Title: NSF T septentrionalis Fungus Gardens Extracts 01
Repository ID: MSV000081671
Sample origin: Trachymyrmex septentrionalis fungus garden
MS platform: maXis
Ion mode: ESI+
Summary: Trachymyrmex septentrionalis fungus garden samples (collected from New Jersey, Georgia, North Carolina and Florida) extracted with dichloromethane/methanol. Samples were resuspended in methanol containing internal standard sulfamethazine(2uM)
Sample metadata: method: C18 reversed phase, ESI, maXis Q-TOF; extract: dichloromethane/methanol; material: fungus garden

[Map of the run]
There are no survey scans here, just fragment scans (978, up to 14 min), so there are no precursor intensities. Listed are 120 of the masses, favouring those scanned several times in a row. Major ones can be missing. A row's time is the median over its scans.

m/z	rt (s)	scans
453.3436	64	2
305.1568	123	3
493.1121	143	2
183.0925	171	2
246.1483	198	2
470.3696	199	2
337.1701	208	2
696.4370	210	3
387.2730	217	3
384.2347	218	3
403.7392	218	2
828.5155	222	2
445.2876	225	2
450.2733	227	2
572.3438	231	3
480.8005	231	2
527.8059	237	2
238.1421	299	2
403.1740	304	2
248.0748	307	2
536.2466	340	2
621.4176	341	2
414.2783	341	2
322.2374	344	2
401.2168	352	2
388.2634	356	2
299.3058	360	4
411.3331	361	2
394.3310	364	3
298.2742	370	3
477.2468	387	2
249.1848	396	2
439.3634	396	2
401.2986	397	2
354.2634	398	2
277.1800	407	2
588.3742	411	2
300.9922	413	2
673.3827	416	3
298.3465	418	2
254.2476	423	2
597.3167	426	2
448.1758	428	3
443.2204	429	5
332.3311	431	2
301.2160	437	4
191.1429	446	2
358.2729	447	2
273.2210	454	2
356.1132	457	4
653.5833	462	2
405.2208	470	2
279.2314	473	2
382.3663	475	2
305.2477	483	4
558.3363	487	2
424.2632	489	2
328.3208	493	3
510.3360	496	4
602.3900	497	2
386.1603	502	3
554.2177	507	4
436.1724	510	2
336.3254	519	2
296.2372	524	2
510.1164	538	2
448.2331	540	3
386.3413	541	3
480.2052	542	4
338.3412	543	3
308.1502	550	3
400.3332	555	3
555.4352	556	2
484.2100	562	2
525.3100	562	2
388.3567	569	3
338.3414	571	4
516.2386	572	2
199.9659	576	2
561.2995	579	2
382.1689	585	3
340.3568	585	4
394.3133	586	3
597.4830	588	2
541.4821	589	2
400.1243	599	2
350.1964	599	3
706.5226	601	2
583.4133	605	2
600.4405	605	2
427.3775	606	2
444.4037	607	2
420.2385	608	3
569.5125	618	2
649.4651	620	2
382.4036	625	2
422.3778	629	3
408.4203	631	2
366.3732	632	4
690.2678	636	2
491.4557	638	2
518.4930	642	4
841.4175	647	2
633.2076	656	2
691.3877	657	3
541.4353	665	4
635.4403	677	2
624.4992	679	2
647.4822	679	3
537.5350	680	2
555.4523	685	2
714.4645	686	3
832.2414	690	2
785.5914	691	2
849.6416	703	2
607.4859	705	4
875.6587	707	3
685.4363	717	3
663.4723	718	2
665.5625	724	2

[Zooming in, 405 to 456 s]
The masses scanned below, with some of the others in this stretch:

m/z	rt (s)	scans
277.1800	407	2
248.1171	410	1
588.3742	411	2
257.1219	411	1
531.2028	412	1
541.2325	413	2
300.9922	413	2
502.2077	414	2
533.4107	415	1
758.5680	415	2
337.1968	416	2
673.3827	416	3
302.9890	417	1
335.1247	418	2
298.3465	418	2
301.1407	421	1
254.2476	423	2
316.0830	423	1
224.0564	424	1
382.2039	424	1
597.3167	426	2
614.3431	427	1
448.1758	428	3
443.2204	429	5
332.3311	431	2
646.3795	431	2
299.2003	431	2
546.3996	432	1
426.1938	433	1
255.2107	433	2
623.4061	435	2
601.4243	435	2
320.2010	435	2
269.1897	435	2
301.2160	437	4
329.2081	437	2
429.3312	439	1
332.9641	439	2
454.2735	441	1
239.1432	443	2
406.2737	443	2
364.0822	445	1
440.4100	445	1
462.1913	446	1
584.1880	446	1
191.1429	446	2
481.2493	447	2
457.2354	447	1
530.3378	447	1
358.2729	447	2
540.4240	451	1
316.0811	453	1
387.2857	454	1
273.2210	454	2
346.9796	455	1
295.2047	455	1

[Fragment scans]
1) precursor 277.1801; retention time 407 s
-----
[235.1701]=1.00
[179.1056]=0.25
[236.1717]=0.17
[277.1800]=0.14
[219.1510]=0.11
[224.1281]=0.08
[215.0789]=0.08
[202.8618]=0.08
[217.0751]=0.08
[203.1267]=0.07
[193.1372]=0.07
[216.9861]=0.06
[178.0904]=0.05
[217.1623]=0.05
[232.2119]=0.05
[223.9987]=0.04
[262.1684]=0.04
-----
C17H25O3+; most likely C17H24O3 as [M+H]+. No structure assigned. This scan alone may not settle the call.
Peak assignments: 277.1800 C17H25O3+ (precursor) | 235.1701 C15H23O2+ (C2H2O lost) | 179.1056 C11H15O2+ (C6H10O lost)
Chance of each structure for C17H24O3 [M+H]+: (2,6-ditert-butyl-4-formylphenyl) acetate, CC(=O)Oc1c(C(C)(C)C)cc(C=O)cc1C(C)(C)C, p=10% | not listed, p=90%

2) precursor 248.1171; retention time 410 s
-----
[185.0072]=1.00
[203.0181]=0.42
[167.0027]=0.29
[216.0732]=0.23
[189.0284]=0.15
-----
Ion formula probably C10H19ClN3O2+. This scan alone may not settle the call. Some main peaks are unassigned, so the spectrum may be mixed.

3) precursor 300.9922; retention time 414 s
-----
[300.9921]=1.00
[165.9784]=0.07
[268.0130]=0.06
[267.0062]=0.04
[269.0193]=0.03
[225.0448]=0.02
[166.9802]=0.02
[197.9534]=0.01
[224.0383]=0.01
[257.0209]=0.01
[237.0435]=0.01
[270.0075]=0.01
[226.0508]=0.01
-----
C14H9N2S3+; most likely C14H8N2S3 as [M+H]+. No structure assigned. Likely class: Benzothiazoles.
Peak assignments: 300.9921 C14H9N2S3+ (precursor) | 268.0130 C14H8N2S2+• | 257.0209 C13H9N2S2+ (CS lost) | 165.9784 C7H4NS2+
Chance of each structure for C14H8N2S3 [M+H]+: 1-isothiocyanato-4-(4-isothiocyanatophenyl)sulfanylbenzene, S=C=Nc1ccc(Sc2ccc(N=C=S)cc2)cc1, p=4% | 2-(1,3-benzothiazol-2-ylsulfanyl)-1,3-benzothiazole, c1ccc2sc(Sc3nc4ccccc4s3)nc2c1, p=3% | 1-isothiocyanato-2-(2-isothiocyanatophenyl)sulfanylbenzene, S=C=Nc1ccccc1Sc1ccccc1N=C=S, p=3% | 3-(1,3-benzothiazol-2-yl)-1,3-benzothiazole-2-thione, S=c1sc2ccccc2n1-c1nc2ccccc2s1, p=3% | 2-(4-isothiocyanatophenyl)sulfanyl-1,3-benzothiazole, S=C=Nc1ccc(Sc2nc3ccccc3s2)cc1, p=3% | not listed, p=84%

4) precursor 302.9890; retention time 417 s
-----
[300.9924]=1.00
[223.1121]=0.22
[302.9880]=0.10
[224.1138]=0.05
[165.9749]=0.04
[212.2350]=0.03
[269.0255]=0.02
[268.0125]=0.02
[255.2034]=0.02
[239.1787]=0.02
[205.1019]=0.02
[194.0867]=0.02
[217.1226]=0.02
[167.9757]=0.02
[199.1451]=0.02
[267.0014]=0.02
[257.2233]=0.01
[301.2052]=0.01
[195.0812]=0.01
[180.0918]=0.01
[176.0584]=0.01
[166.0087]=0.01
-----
Ion formula probably C14H9N2S3+. The selected precursor is its M+2 isotope peak.

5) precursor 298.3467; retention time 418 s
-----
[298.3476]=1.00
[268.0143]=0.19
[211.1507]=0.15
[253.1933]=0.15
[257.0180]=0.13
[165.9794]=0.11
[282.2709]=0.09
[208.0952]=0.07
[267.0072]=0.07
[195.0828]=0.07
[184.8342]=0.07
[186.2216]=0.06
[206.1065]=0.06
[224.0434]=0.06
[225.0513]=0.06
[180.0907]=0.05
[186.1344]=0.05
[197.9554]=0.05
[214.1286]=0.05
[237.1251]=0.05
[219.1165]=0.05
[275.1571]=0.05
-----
Ion formula probably C20H44N+.

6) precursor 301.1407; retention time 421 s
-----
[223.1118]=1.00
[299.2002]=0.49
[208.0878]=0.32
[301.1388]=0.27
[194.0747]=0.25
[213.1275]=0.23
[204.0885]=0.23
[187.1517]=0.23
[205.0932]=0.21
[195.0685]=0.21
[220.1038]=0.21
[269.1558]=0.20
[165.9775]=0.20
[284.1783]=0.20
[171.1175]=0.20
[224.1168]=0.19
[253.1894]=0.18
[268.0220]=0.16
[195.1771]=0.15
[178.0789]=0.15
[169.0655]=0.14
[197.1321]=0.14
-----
Ion formula probably C16H22NaO4+. Some main peaks are unassigned, so the spectrum may be mixed.

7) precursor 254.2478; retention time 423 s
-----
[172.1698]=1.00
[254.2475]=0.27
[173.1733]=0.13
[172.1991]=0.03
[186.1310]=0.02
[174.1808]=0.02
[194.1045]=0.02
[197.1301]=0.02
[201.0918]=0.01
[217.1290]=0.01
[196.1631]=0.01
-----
Ion formula C16H32NO+; adduct and structure open.
Peak assignments: 254.2475 C16H32NO+ (precursor) | 172.1698 C10H22NO+ (C6H10 lost)
Chance of each structure for C16H31NO [M+H]+: N-cyclohexyldecanamide, CCCCCCCCCC(=O)NC1CCCCC1, p=20% | not listed, p=80%

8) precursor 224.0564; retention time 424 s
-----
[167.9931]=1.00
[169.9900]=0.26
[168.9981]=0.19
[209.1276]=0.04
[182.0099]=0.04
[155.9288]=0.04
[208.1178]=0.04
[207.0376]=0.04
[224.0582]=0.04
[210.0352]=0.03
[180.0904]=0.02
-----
C11H14NS2+; most likely C11H13NS2 as [M+H]+. No structure assigned. Likely class: Benzothiazoles. This scan alone may not settle the call.
Peak assignments: 224.0582 C11H14NS2+ (precursor) | 182.0099 C8H8NS2+ (C3H6 lost) | 167.9931 C7H6NS2+ (C4H8 lost)
Chance of each structure for C11H13NS2 [M+H]+: 2-tert-butylsulfanyl-1,3-benzothiazole, CC(C)(C)Sc1nc2ccccc2s1, p=17% | Butylcaptax, CCCCSc1nc2ccccc2s1, p=5% | 2-butan-2-ylsulfanyl-1,3-benzothiazole, CCC(C)Sc1nc2ccccc2s1, p=3% | not listed, p=75%

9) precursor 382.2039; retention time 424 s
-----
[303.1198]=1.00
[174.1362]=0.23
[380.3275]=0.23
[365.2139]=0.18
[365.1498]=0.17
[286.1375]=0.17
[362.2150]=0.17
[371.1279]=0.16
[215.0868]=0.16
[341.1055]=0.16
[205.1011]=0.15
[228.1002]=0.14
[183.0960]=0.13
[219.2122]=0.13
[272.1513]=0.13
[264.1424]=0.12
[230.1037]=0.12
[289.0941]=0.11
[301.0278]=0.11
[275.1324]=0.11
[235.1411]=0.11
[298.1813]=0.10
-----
Ion formula probably C20H32NO4S+. This scan alone may not settle the call. Some main peaks are unassigned, so the spectrum may be mixed.

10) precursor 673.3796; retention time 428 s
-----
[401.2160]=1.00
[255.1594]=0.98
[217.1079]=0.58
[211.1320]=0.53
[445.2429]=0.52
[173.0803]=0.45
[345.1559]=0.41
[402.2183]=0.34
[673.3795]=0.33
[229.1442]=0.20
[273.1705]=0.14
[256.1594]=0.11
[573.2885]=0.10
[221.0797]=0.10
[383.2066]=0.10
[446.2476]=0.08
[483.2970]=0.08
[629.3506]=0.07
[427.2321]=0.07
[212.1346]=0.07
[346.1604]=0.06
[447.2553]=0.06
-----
Ion formula probably C34H57O13+. This ion alone may not settle the call.
Peak assignments: 673.3795 C34H57O13+ (precursor) | 629.3506 C32H53O12+ (C2H4O lost) | 573.2885 C28H45O12+ | 483.2970 C26H43O8+ | 445.2429 C22H37O9+ | 427.2321 C22H35O8+ | 401.2160 C20H33O8+ | 383.2066 C20H31O7+ | 273.1705 C14H25O5+ | 255.1594 C14H23O4+ | 229.1442 C12H21O4+ | 221.0797 C12H13O4+ | 217.1079 C10H17O5+ | 211.1320 C12H19O3+ | 173.0803 C8H13O4+

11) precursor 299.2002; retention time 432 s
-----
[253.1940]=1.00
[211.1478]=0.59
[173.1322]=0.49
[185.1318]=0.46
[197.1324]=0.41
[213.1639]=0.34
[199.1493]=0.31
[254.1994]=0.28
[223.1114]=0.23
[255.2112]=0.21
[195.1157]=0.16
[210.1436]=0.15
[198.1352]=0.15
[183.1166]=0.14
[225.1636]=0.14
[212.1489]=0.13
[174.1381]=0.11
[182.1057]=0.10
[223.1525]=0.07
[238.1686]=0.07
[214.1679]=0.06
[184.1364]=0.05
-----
Ion formula C20H27O2+; adduct and structure open.
Peak assignments: 255.2112 C19H27+ (CO2 lost) | 253.1940 C19H25+ (CH2O2 lost) | 225.1636 C17H21+ (C3H6O2 lost) | 213.1639 C16H21+ (C4H6O2 lost) | 211.1478 C16H19+ (C4H8O2 lost) | 197.1324 C15H17+ | 195.1157 C15H15+ | 185.1318 C14H17+ | 183.1166 C14H15+ | 173.1322 C13H17+

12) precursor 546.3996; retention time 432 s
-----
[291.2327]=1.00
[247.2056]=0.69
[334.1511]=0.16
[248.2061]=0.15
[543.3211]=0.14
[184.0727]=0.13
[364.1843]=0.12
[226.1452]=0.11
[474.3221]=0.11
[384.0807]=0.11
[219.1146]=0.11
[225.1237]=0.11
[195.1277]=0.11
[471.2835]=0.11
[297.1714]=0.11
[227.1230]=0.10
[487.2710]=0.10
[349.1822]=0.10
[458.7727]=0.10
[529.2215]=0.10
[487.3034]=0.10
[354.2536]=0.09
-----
Ion formula probably C29H56NO8+.
Peak assignments: 297.1714 C19H23NO2+• | 291.2327 C19H31O2+ | 247.2056 C17H27O+
Chance of each structure for C29H52O8 [M+NH4]+: CCCCCCCCCc1ccc(OCCOCCOCCOCCOCCOCCOCCO)cc1, p=29% | CCCCCCCCCc1ccccc1OCCOCCOCCOCCOCCOCCOCCO, p=3% | not listed, p=68%

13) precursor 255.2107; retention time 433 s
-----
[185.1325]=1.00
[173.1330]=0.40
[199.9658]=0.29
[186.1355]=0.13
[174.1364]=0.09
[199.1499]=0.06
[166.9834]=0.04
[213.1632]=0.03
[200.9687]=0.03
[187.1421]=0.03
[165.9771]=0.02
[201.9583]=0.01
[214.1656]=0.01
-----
Ion formula probably C19H27+. May be an in-source fragment.
Peak assignments: 185.1325 C14H17+ (C5H10 lost) | 173.1330 C13H17+ (C6H10 lost)

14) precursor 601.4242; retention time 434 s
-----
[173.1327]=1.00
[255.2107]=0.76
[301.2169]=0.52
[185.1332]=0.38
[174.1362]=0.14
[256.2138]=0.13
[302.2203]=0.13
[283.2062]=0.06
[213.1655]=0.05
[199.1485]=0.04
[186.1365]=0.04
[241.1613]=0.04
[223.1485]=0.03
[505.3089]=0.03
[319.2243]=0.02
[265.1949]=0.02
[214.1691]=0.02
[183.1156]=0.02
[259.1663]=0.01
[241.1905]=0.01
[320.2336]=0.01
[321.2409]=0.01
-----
Ion formula C40H57O4+; adduct and structure open. Likely class: Prenol lipids.
Peak assignments: 301.2169 C20H29O2+ | 283.2062 C20H27O+ | 255.2107 C19H27+ | 199.1485 C15H19+ | 185.1332 C14H17+ | 173.1327 C13H17+

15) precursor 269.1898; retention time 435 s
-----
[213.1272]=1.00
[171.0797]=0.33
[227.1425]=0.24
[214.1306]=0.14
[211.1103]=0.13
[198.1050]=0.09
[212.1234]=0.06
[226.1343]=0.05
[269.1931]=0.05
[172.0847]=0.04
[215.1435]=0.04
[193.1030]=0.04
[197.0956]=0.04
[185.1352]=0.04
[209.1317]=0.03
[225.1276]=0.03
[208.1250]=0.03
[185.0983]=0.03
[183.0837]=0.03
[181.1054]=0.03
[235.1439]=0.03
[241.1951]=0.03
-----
Ion formula C19H25O+; adduct and structure open.
Peak assignments: 227.1425 C16H19O+ (C3H6 lost) | 215.1435 C15H19O+ (C4H6 lost) | 213.1272 C15H17O+ (C4H8 lost) | 171.0797 C12H11O+ (C7H14 lost)

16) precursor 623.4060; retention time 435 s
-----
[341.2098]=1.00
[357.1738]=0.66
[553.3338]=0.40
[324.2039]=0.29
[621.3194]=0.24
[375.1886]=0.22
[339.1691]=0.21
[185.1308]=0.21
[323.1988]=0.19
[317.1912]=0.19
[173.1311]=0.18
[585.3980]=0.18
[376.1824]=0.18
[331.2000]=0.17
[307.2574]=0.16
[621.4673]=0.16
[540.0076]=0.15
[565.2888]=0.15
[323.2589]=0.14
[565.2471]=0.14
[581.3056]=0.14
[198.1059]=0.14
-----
Ion formula C40H56NaO4+; adduct and structure open. This scan alone may not settle the call.

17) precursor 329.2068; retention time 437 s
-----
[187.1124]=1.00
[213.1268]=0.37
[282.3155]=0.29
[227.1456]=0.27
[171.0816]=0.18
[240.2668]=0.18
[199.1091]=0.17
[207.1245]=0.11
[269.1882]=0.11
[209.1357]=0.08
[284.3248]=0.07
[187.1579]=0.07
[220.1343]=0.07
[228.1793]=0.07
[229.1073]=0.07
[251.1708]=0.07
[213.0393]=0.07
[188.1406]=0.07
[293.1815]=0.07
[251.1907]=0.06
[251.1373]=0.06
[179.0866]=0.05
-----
Ion formula probably C16H29N2O5+.
Peak assignments: 229.1073 C11H17O5+ | 213.1268 C15H17O+ | 207.1245 C12H17NO2+• | 187.1124 C13H15O+

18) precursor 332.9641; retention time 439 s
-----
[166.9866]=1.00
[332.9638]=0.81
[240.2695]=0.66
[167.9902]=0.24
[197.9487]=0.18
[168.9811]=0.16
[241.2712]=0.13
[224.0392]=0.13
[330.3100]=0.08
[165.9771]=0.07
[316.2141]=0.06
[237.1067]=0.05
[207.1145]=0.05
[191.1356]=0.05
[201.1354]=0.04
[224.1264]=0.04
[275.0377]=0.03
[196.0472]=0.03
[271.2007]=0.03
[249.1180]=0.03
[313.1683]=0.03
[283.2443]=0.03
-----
Reads as inorganic or metal-containing ion. This scan alone may not settle the call.

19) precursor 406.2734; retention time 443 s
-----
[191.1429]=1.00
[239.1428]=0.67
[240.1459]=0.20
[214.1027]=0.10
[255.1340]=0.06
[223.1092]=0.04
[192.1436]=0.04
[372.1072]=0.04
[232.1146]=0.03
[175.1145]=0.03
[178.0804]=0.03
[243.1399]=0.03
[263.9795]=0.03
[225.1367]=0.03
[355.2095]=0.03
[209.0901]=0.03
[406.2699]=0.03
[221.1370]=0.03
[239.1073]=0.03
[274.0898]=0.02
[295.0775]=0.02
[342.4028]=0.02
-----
Ion formula probably C27H36NO2+. This scan alone may not settle the call.
Peak assignments: 406.2699 C27H36NO2+ (precursor) | 239.1428 C17H19O+ | 191.1429 C13H19O+

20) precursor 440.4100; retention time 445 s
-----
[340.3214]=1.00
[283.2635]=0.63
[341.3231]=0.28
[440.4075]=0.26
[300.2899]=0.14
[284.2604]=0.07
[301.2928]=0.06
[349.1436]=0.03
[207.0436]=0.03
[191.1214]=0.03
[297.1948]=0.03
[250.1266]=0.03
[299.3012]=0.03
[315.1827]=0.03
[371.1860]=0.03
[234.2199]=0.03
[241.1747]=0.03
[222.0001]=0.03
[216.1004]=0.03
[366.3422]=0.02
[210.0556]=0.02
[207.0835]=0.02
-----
Ion formula probably C27H54NO3+. This scan alone may not settle the call.
Peak assignments: 440.4075 C27H54NO3+ (precursor) | 340.3214 C21H42NO2+ | 300.2899 C18H38NO2+ | 283.2635 C18H35O2+

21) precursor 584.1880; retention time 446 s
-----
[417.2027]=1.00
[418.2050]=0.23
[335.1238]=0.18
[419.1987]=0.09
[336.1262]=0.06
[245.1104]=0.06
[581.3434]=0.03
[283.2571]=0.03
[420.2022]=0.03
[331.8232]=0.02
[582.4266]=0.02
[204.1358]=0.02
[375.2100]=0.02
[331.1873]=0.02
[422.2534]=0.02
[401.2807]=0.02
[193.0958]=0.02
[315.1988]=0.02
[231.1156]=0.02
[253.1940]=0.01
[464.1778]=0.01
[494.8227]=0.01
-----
Candidate ion formulas, none certain: C29H34N3O6S2+, score 0.08. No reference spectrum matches.

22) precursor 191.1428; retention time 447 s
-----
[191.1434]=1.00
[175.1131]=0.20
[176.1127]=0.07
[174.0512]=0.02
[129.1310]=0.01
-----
Ion formula probably C13H19O+.

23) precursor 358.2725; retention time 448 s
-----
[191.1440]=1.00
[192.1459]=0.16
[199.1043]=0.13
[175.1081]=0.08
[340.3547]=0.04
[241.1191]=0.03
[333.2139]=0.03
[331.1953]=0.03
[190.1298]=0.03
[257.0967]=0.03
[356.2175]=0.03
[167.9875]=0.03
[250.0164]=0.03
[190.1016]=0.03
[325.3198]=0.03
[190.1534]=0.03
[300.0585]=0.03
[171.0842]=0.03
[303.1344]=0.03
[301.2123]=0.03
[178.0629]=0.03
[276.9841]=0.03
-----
Ion formula probably C23H36NO2+. This scan alone may not settle the call.

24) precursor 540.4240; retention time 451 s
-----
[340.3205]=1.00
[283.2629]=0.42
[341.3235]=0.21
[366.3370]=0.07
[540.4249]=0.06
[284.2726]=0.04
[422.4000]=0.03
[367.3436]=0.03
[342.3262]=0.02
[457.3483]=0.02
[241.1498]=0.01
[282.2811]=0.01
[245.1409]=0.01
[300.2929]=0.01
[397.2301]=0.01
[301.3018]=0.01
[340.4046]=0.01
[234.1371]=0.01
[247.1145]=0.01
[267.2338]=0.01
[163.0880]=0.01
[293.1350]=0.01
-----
C31H58NO6+; most likely C31H57NO6 as [M+H]+. No structure assigned. Likely class: Fatty Acyls.
Peak assignments: 540.4249 C31H58NO6+ (precursor) | 366.3370 C23H44NO2+ | 340.3205 C21H42NO2+ | 283.2629 C18H35O2+
Chance of each structure for C31H57NO6 [M+H]+: CCCCCCCCCCCCCCCC(=O)OCCN1C(C)(C)CC(OC(=O)CCC(=O)O)CC1(C)C (in silico), p=23% | not listed, p=77%

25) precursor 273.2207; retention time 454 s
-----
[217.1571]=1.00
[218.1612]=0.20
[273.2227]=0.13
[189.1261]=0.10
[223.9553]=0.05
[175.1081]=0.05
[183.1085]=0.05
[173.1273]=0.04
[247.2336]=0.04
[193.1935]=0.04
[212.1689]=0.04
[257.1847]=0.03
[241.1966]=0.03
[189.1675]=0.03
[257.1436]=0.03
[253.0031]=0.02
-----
Ion formula C19H29O+; adduct and structure open. This scan alone may not settle the call.

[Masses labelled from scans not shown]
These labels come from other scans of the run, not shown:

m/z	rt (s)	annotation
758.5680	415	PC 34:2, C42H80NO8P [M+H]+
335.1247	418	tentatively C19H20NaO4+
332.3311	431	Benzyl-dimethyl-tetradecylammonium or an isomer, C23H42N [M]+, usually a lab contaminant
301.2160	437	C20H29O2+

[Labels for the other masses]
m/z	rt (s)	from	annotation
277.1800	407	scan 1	probably C17H24O3 [M+H]+
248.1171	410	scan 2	tentatively C10H19ClN3O2+ (the spectrum may be mixed)
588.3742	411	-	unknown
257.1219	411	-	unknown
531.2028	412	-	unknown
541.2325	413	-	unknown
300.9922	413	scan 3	probably C14H8N2S3 [M+H]+
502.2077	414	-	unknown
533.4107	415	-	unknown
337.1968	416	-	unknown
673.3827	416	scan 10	tentatively C34H57O13+
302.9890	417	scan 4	perhaps an isotope peak of C14H9N2S3+
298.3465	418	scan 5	tentatively C20H44N+
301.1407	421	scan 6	tentatively C16H22NaO4+ (the spectrum may be mixed)
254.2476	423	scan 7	C16H32NO+
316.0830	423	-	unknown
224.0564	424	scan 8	probably C11H13NS2 [M+H]+
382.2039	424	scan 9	tentatively C20H32NO4S+ (the spectrum may be mixed)
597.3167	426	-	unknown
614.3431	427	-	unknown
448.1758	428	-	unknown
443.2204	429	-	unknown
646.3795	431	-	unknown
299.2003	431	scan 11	C20H27O2+
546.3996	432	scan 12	tentatively C29H56NO8+
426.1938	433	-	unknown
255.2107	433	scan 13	tentatively C19H27+
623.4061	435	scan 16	probably C40H56NaO4+
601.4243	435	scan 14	C40H57O4+
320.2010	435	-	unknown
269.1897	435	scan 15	C19H25O+
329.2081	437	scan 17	tentatively C16H29N2O5+
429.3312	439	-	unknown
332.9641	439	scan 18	probably an inorganic or metal-containing ion
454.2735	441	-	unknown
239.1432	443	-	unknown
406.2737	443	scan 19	tentatively C27H36NO2+
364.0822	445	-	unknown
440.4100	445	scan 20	tentatively C27H54NO3+
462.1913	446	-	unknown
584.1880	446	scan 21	unknown
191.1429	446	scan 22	tentatively C13H19O+
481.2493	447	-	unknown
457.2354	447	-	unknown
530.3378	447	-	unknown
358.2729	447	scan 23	tentatively C23H36NO2+
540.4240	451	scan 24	probably C31H57NO6 [M+H]+
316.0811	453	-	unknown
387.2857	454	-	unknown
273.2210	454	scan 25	probably C19H29O+
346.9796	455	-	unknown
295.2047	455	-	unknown